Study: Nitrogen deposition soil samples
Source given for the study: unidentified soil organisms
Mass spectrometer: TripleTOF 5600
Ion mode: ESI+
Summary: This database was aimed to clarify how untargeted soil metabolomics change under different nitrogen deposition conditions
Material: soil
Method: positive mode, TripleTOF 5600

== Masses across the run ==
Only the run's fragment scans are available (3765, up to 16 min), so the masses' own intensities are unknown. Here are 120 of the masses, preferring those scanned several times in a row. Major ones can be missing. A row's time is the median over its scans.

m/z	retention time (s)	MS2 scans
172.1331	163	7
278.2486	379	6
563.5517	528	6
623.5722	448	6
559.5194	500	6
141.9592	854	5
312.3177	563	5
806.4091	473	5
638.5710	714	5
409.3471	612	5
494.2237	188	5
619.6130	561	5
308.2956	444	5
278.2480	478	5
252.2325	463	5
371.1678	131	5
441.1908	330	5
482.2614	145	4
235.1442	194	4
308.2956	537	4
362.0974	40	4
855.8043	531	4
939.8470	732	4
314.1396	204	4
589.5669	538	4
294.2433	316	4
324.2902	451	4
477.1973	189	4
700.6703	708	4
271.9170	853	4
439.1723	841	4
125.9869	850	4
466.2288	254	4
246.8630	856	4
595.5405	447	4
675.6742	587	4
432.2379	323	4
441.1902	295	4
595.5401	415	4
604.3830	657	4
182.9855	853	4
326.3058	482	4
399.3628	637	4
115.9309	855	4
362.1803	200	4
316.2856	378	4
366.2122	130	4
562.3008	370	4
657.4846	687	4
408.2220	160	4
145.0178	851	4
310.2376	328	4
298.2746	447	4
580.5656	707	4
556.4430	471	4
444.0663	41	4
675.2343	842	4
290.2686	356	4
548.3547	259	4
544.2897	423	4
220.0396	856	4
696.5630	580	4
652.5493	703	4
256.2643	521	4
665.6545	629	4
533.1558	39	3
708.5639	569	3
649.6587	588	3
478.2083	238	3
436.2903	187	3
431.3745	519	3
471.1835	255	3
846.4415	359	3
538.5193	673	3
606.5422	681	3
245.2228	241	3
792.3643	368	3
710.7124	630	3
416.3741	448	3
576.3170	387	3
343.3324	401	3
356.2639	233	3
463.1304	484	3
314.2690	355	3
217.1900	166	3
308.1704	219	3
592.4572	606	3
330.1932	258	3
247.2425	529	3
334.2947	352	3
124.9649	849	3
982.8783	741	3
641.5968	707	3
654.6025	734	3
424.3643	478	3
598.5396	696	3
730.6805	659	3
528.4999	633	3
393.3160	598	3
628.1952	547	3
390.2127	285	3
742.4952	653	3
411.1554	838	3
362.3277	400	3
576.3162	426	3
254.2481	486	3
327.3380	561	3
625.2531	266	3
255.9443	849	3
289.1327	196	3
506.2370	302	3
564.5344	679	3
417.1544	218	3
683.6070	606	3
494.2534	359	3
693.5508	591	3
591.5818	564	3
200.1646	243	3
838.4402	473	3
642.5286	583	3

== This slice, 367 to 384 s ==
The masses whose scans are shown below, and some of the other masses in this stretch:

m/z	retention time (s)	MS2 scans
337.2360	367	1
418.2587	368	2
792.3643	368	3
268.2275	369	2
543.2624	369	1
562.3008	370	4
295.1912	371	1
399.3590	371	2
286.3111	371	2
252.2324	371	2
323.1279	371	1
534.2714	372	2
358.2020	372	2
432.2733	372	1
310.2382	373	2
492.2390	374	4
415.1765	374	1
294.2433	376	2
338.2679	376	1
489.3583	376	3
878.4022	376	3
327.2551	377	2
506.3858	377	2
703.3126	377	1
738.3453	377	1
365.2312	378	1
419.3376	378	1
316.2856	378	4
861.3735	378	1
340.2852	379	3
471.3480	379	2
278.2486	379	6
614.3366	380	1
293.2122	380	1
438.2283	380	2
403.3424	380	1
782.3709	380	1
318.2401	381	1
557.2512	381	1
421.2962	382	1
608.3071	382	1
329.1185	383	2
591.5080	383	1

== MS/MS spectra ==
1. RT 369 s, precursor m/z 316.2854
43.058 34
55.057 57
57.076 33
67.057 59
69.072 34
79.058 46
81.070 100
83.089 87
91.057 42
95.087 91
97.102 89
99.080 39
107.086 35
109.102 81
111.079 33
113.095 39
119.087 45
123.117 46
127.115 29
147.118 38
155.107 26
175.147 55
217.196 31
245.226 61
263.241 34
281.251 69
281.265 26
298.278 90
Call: Best ion formula, uncertain: C18H38NO3+.

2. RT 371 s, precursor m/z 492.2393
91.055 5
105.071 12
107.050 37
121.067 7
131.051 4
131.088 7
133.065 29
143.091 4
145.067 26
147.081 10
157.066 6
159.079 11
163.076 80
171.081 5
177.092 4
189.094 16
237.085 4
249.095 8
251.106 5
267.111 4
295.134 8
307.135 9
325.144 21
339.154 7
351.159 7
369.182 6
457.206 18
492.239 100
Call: C29H34NO6+; most likely C29H30O6 as [M+NH4]+. No structure assigned. Estimated probability 0.94.
Peak formulas, by exact mass: m/z 91.055 C7H7+; m/z 105.071 C8H9+; m/z 107.050 C7H7O+; m/z 131.051 C9H7O+; m/z 133.065 C9H9O+; m/z 145.067 C10H9O+; m/z 147.081 C10H11O+; m/z 157.066 C11H9O+; m/z 163.076 C10H11O2+; m/z 171.081 C12H11O+; m/z 177.092 C11H13O2+; m/z 251.106 C17H15O2+; m/z 295.134 C19H19O3+; m/z 307.135 C20H19O3+; m/z 325.144 C20H21O4+; m/z 351.159 C22H23O4+; m/z 457.206 C29H29O5+; m/z 492.239 precursor
Ranked candidates for C29H30O6 [M+NH4]+: c1ccc(OCC2CO2)c(Cc2cccc(Cc3ccccc3OCC3CO3)c2OCC2CO2)c1, p=0.09; CC(c1ccc(OCC2CO2)cc1)(c1ccc(OCC2CO2)cc1)c1ccc(OCC2CO2)cc1, p=0.06; c1cc(OCC2CO2)ccc1Cc1ccc(Cc2ccc(OCC3CO3)cc2)c(OCC2CO2)c1, p=0.04; not listed, p=0.81

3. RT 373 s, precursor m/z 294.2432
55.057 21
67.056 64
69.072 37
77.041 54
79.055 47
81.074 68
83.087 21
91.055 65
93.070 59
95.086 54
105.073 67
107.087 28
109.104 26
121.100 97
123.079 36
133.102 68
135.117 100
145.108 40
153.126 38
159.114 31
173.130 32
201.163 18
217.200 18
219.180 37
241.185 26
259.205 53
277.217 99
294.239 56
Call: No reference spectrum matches. Tentative formulas, best first: C18H32NO2+, score 0.71. Assuming C18H32NO2+: peaks explained: 277.217 C18H29O2+, 259.205 C18H27O+, 201.163 C15H21+, 135.117 C10H15+, 133.102 C10H13+, 123.079 C8H11O+, 121.100 C9H13+, 107.087 C8H11+, 95.086 C7H11+, 93.070 C7H9+, 91.055 C7H7+, 83.087 C6H11+, 79.055 C6H7+. Neutral losses: NH3 to 277.217, H2O + NH3 to 259.205.

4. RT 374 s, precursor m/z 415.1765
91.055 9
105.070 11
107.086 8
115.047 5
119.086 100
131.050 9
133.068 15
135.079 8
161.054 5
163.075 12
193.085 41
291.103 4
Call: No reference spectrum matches. No formula scored well. Fragments with one fitting formula: 119.086 C9H11+, 107.086 C8H11+, 105.070 C8H9+, 91.055 C7H7+.

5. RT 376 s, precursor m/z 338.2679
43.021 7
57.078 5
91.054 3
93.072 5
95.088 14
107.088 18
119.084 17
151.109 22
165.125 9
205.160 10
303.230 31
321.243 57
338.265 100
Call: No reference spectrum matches. No formula scored well. Neutral losses: NH3 to 321.243, H2O + NH3 to 303.230.

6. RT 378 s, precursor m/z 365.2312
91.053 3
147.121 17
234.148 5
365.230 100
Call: Best ion formula, uncertain: C19H34NaO5+. Another ion of the same compound would help confirm this.

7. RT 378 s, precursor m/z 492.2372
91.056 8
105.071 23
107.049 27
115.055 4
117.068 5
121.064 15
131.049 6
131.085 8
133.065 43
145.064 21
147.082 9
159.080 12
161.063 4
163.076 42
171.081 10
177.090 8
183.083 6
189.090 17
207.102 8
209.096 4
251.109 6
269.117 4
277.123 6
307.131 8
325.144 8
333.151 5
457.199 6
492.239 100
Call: C29H34NO6+; most likely C29H30O6 as [M+NH4]+. No structure assigned. Estimated probability 0.94.
Peak formulas, by exact mass: m/z 105.071 C8H9+; m/z 107.049 C7H7O+; m/z 115.055 C9H7+; m/z 121.064 C8H9O+; m/z 131.049 C9H7O+; m/z 131.085 C10H11+; m/z 133.065 C9H9O+; m/z 145.064 C10H9O+; m/z 147.082 C10H11O+; m/z 159.080 C11H11O+; m/z 163.076 C10H11O2+; m/z 171.081 C12H11O+; m/z 177.090 C11H13O2+; m/z 189.090 C12H13O2+; m/z 207.102 C12H15O3+; m/z 209.096 C15H13O+; m/z 251.109 C17H15O2+; m/z 269.117 C17H17O3+; m/z 277.123 C19H17O2+; m/z 307.131 C20H19O3+; m/z 325.144 C20H21O4+; m/z 333.151 C22H21O3+; m/z 457.199 C29H29O5+; m/z 492.239 precursor
Ranked candidates for C29H30O6 [M+NH4]+: c1ccc(OCC2CO2)c(Cc2cccc(Cc3ccccc3OCC3CO3)c2OCC2CO2)c1, p=0.09; CC(c1ccc(OCC2CO2)cc1)(c1ccc(OCC2CO2)cc1)c1ccc(OCC2CO2)cc1, p=0.06; c1cc(OCC2CO2)ccc1Cc1ccc(Cc2ccc(OCC3CO3)cc2)c(OCC2CO2)c1, p=0.04; not listed, p=0.81

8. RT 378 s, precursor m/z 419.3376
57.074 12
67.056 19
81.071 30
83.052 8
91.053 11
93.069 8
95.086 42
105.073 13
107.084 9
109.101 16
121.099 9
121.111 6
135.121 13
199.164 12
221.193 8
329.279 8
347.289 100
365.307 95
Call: C23H47O6+; most likely C23H46O6 as [M+H]+. No structure assigned. Estimated probability 0.91. Likely class: Fatty Acyls.
Peak formulas, by exact mass: m/z 67.056 C5H7+; m/z 81.071 C6H9+; m/z 91.053 C7H7+; m/z 93.069 C7H9+; m/z 95.086 C7H11+; m/z 107.084 C8H11+; m/z 109.101 C8H13+; m/z 365.307 C23H41O3+
Ranked candidates for C23H46O6 [M+H]+: 9,10,12,13-tetrahydroxytricosanoic acid, CCCCCCCCCCC(O)C(O)CC(O)C(O)CCCCCCCC(=O)O, p=0.11; CCCCCCCC(O)C(O)CCC(O)C(O)CCCCCCCCCC(=O)O (in silico), p=0.07; not listed, p=0.82

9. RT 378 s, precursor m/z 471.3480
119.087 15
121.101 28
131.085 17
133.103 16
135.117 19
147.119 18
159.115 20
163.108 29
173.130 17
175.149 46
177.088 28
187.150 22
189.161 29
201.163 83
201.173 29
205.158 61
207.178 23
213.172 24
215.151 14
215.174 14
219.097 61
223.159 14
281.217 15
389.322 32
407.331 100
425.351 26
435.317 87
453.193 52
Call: The ion is C30H47O4+. Some main peaks are unassigned, so the spectrum may be mixed.

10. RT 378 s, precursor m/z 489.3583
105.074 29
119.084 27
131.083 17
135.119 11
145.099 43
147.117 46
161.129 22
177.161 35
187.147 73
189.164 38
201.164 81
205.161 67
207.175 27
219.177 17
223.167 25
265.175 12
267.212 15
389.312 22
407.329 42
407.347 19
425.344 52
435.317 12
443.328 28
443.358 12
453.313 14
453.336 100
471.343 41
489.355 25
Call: The ion is C30H49O5+. Estimated probability 1.00. Likely class: Prenol lipids.
Peak formulas, by exact mass: m/z 119.084 C9H11+; m/z 135.119 C10H15+; m/z 147.117 C11H15+; m/z 187.147 C14H19+; m/z 189.164 C14H21+; m/z 201.164 C15H21+; m/z 205.161 C14H21O+; m/z 207.175 C14H23O+; m/z 219.177 C15H23O+; m/z 267.212 C20H27+; m/z 407.329 C29H43O+; m/z 425.344 C29H45O2+; m/z 453.336 C30H45O3+; m/z 471.343 C30H47O4+; m/z 489.355 precursor

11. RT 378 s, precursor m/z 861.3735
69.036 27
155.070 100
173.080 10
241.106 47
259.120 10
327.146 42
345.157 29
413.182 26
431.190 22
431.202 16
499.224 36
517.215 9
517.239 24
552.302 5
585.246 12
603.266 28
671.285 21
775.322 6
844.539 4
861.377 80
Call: Best ion formula, uncertain: C40H61O20+. Estimated probability 0.60.
Peak formulas, by exact mass: m/z 155.070 C8H11O3+; m/z 173.080 C8H13O4+; m/z 241.106 C12H17O5+; m/z 259.120 C12H19O6+; m/z 327.146 C16H23O7+; m/z 345.157 C16H25O8+; m/z 413.182 C20H29O9+; m/z 431.202 C31H27O2+; m/z 517.215 C20H37O15+; m/z 517.239 C28H37O9+; m/z 585.246 C24H41O16+; m/z 603.266 C28H43O14+; m/z 775.322 C39H51O16+; m/z 861.377 precursor
Ranked candidates: CC(O)CC(=O)OC(C)CC(=O)OC(C)CC(=O)OC(C)CC(=O)OC(C)CC(=O)OC(C)CC(=O)OC(C)CC(=O)OC(C)CC(=O)OC(C)CC(=O)OC(C)CC(=O)O as [M+H-H2O]+, p=0.10; CC1CC(=O)OC(C)CC(=O)OC(C)CC(=O)OC(C)CC(=O)OC(C)CC(=O)OC(C)CC(=O)OC(C)CC(=O)OC(C)CC(=O)OC(C)CC(=O)OC(C)CC(=O)O1 as [M+H]+ (in silico), p=0.09; not listed, p=0.81

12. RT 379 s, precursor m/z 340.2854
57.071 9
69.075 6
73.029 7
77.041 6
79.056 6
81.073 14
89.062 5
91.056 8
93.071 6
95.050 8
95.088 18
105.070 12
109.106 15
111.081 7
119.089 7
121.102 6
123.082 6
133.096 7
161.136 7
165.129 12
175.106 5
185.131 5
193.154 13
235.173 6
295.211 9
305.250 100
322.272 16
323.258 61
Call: C20H38NO3+; most likely C20H34O3 as [M+NH4]+. No structure assigned. A better scan would help confirm this. Estimated probability 0.90.
Peak formulas, by exact mass: m/z 57.071 C4H9+; m/z 73.029 C3H5O2+; m/z 79.056 C6H7+; m/z 93.071 C7H9+; m/z 95.050 C6H7O+; m/z 105.070 C8H9+; m/z 111.081 C7H11O+; m/z 121.102 C9H13+; m/z 123.082 C8H11O+; m/z 165.129 C11H17O+; m/z 305.250 C20H33O2+; m/z 322.272 C20H36NO2+; m/z 323.258 C20H35O3+
Ranked candidates for C20H34O3 [M+NH4]+: 9-(5-heptylfuran-2-yl)nonanoic acid, CCCCCCCc1ccc(CCCCCCCCC(=O)O)o1, p=0.09; 9-(5-hexyl-3-methylfuran-2-yl)nonanoic acid, CCCCCCc1cc(C)c(CCCCCCCCC(=O)O)o1, p=0.06; not listed, p=0.85

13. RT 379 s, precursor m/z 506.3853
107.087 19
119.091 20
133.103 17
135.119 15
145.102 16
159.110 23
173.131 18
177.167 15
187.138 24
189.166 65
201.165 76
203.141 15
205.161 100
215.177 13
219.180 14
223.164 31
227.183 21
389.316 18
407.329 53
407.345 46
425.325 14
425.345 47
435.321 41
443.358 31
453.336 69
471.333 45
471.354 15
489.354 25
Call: The ion is C30H52NO5+.

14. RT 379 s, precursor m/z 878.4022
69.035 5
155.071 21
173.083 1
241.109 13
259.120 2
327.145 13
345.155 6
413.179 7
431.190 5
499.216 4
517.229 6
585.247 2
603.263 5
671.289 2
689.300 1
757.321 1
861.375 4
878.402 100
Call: C40H64NO20+; most likely C40H60O20 as [M+NH4]+. No structure assigned. Estimated probability 0.73.
Peak formulas, by exact mass: m/z 155.071 C8H11O3+; m/z 241.109 C12H17O5+; m/z 259.120 C12H19O6+; m/z 327.145 C16H23O7+; m/z 345.155 C16H25O8+; m/z 499.216 C24H35O11+; m/z 517.229 C24H37O12+; m/z 603.263 C28H43O14+; m/z 671.289 C32H47O15+; m/z 689.300 C32H49O16+; m/z 757.321 C32H53O20+; m/z 861.375 C40H61O20+; m/z 878.402 precursor
Ranked candidates for C40H60O20 [M+NH4]+: CC1CC(=O)OC(C)CC(=O)OC(C)CC(=O)OC(C)CC(=O)OC(C)CC(=O)OC(C)CC(=O)OC(C)CC(=O)OC(C)CC(=O)OC(C)CC(=O)OC(C)CC(=O)O1 (in silico), p=0.19; not listed, p=0.81

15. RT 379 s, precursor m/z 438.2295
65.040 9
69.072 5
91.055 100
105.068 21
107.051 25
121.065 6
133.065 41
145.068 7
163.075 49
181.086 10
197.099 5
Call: Best ion formula, uncertain: C26H32NO5+. Estimated probability 0.85.
Peak formulas, by exact mass: m/z 65.040 C5H5+; m/z 91.055 C7H7+; m/z 121.065 C8H9O+; m/z 133.065 C9H9O+; m/z 163.075 C10H11O2+; m/z 181.086 C10H13O3+

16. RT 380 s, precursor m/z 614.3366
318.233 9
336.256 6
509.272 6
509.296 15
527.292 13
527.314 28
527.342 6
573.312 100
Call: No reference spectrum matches. Tentative formulas, best first: C29H53NNaO9S+, score 0.08.

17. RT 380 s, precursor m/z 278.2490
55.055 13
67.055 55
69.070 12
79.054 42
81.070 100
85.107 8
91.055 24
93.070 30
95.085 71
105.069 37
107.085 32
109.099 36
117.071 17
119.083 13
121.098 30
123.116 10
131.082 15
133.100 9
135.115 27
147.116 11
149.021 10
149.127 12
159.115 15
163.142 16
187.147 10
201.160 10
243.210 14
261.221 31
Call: The ion is C18H32NO+. Estimated probability 0.98.
Peak formulas, by exact mass: m/z 55.055 C4H7+; m/z 67.055 C5H7+; m/z 69.070 C5H9+; m/z 79.054 C6H7+; m/z 81.070 C6H9+; m/z 91.055 C7H7+; m/z 93.070 C7H9+; m/z 95.085 C7H11+; m/z 105.069 C8H9+; m/z 107.085 C8H11+; m/z 117.071 C9H9+; m/z 123.116 C9H15+; m/z 147.116 C11H15+; m/z 243.210 C18H27+; m/z 261.221 C18H29O+

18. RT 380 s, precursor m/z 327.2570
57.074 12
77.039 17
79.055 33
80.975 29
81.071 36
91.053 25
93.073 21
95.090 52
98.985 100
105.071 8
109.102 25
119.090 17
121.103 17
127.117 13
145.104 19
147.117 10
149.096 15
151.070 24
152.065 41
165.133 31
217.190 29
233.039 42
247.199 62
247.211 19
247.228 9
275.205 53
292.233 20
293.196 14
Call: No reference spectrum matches. No formula scored well. Fragments with one fitting formula: 109.102 C8H13+, 81.071 C6H9+, 79.055 C6H7+, 77.039 C6H5+.

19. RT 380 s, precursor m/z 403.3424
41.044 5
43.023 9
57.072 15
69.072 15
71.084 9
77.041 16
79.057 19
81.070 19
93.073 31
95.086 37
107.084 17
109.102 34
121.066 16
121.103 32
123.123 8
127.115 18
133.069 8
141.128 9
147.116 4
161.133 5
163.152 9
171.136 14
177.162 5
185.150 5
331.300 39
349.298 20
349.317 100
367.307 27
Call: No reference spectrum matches. No formula scored well. Fragments with one fitting formula: 109.102 C8H13+, 95.086 C7H11+.

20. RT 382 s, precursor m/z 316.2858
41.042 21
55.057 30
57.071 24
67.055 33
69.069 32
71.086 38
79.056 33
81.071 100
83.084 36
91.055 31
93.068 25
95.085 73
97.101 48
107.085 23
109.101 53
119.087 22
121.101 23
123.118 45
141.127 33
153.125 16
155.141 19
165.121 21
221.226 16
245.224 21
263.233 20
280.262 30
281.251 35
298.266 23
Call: The ion is C18H38NO3+. Estimated probability 1.00.
Peak formulas, by exact mass: m/z 57.071 C4H9+; m/z 67.055 C5H7+; m/z 69.069 C5H9+; m/z 71.086 C5H11+; m/z 81.071 C6H9+; m/z 83.084 C6H11+; m/z 91.055 C7H7+; m/z 95.085 C7H11+; m/z 97.101 C7H13+; m/z 107.085 C8H11+; m/z 109.101 C8H13+; m/z 119.087 C9H11+; m/z 121.101 C9H13+; m/z 123.118 C9H15+; m/z 141.127 C9H17O+; m/z 221.226 C16H29+; m/z 280.262 C18H34NO+

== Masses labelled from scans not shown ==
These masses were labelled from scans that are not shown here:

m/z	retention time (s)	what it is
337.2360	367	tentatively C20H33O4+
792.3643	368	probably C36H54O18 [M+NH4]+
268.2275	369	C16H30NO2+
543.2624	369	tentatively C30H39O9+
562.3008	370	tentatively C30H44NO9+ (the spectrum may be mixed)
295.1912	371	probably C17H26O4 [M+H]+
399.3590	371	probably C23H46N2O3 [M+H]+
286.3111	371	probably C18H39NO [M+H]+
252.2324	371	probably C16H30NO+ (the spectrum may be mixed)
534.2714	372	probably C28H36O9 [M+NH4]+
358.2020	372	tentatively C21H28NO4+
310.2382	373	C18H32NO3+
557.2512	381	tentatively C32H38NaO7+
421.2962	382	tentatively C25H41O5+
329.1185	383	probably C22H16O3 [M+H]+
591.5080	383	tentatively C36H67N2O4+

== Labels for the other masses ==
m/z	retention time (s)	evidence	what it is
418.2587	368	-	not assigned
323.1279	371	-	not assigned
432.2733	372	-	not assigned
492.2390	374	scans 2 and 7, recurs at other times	probably C29H30O6 [M+NH4]+ (perhaps background, or a peak's tail)
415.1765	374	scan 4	not assigned
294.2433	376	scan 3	not assigned
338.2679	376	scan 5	not assigned
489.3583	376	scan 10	C30H49O5+
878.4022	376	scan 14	probably C40H60O20 [M+NH4]+
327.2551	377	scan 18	not assigned
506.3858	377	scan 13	probably C30H52NO5+
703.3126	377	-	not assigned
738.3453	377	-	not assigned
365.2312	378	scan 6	tentatively C19H34NaO5+
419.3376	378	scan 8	probably C23H46O6 [M+H]+
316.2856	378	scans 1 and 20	tentatively C18H38NO3+
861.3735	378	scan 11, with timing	probably [M+H]+ of the molecule that gives 878.4022 (C40H60O20)
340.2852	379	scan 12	probably C20H34O3 [M+NH4]+
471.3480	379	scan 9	probably C30H47O4+ (the spectrum may be mixed)
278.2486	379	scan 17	C18H32NO+
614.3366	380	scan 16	not assigned
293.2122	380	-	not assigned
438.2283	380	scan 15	tentatively C26H32NO5+
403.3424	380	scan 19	not assigned
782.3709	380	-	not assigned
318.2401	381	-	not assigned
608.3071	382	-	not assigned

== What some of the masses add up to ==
- At 376 s, 2 masses probably come from one molecule, C40H60O20: 878.4022 [M+NH4]+ and 861.3735 [M+H]+.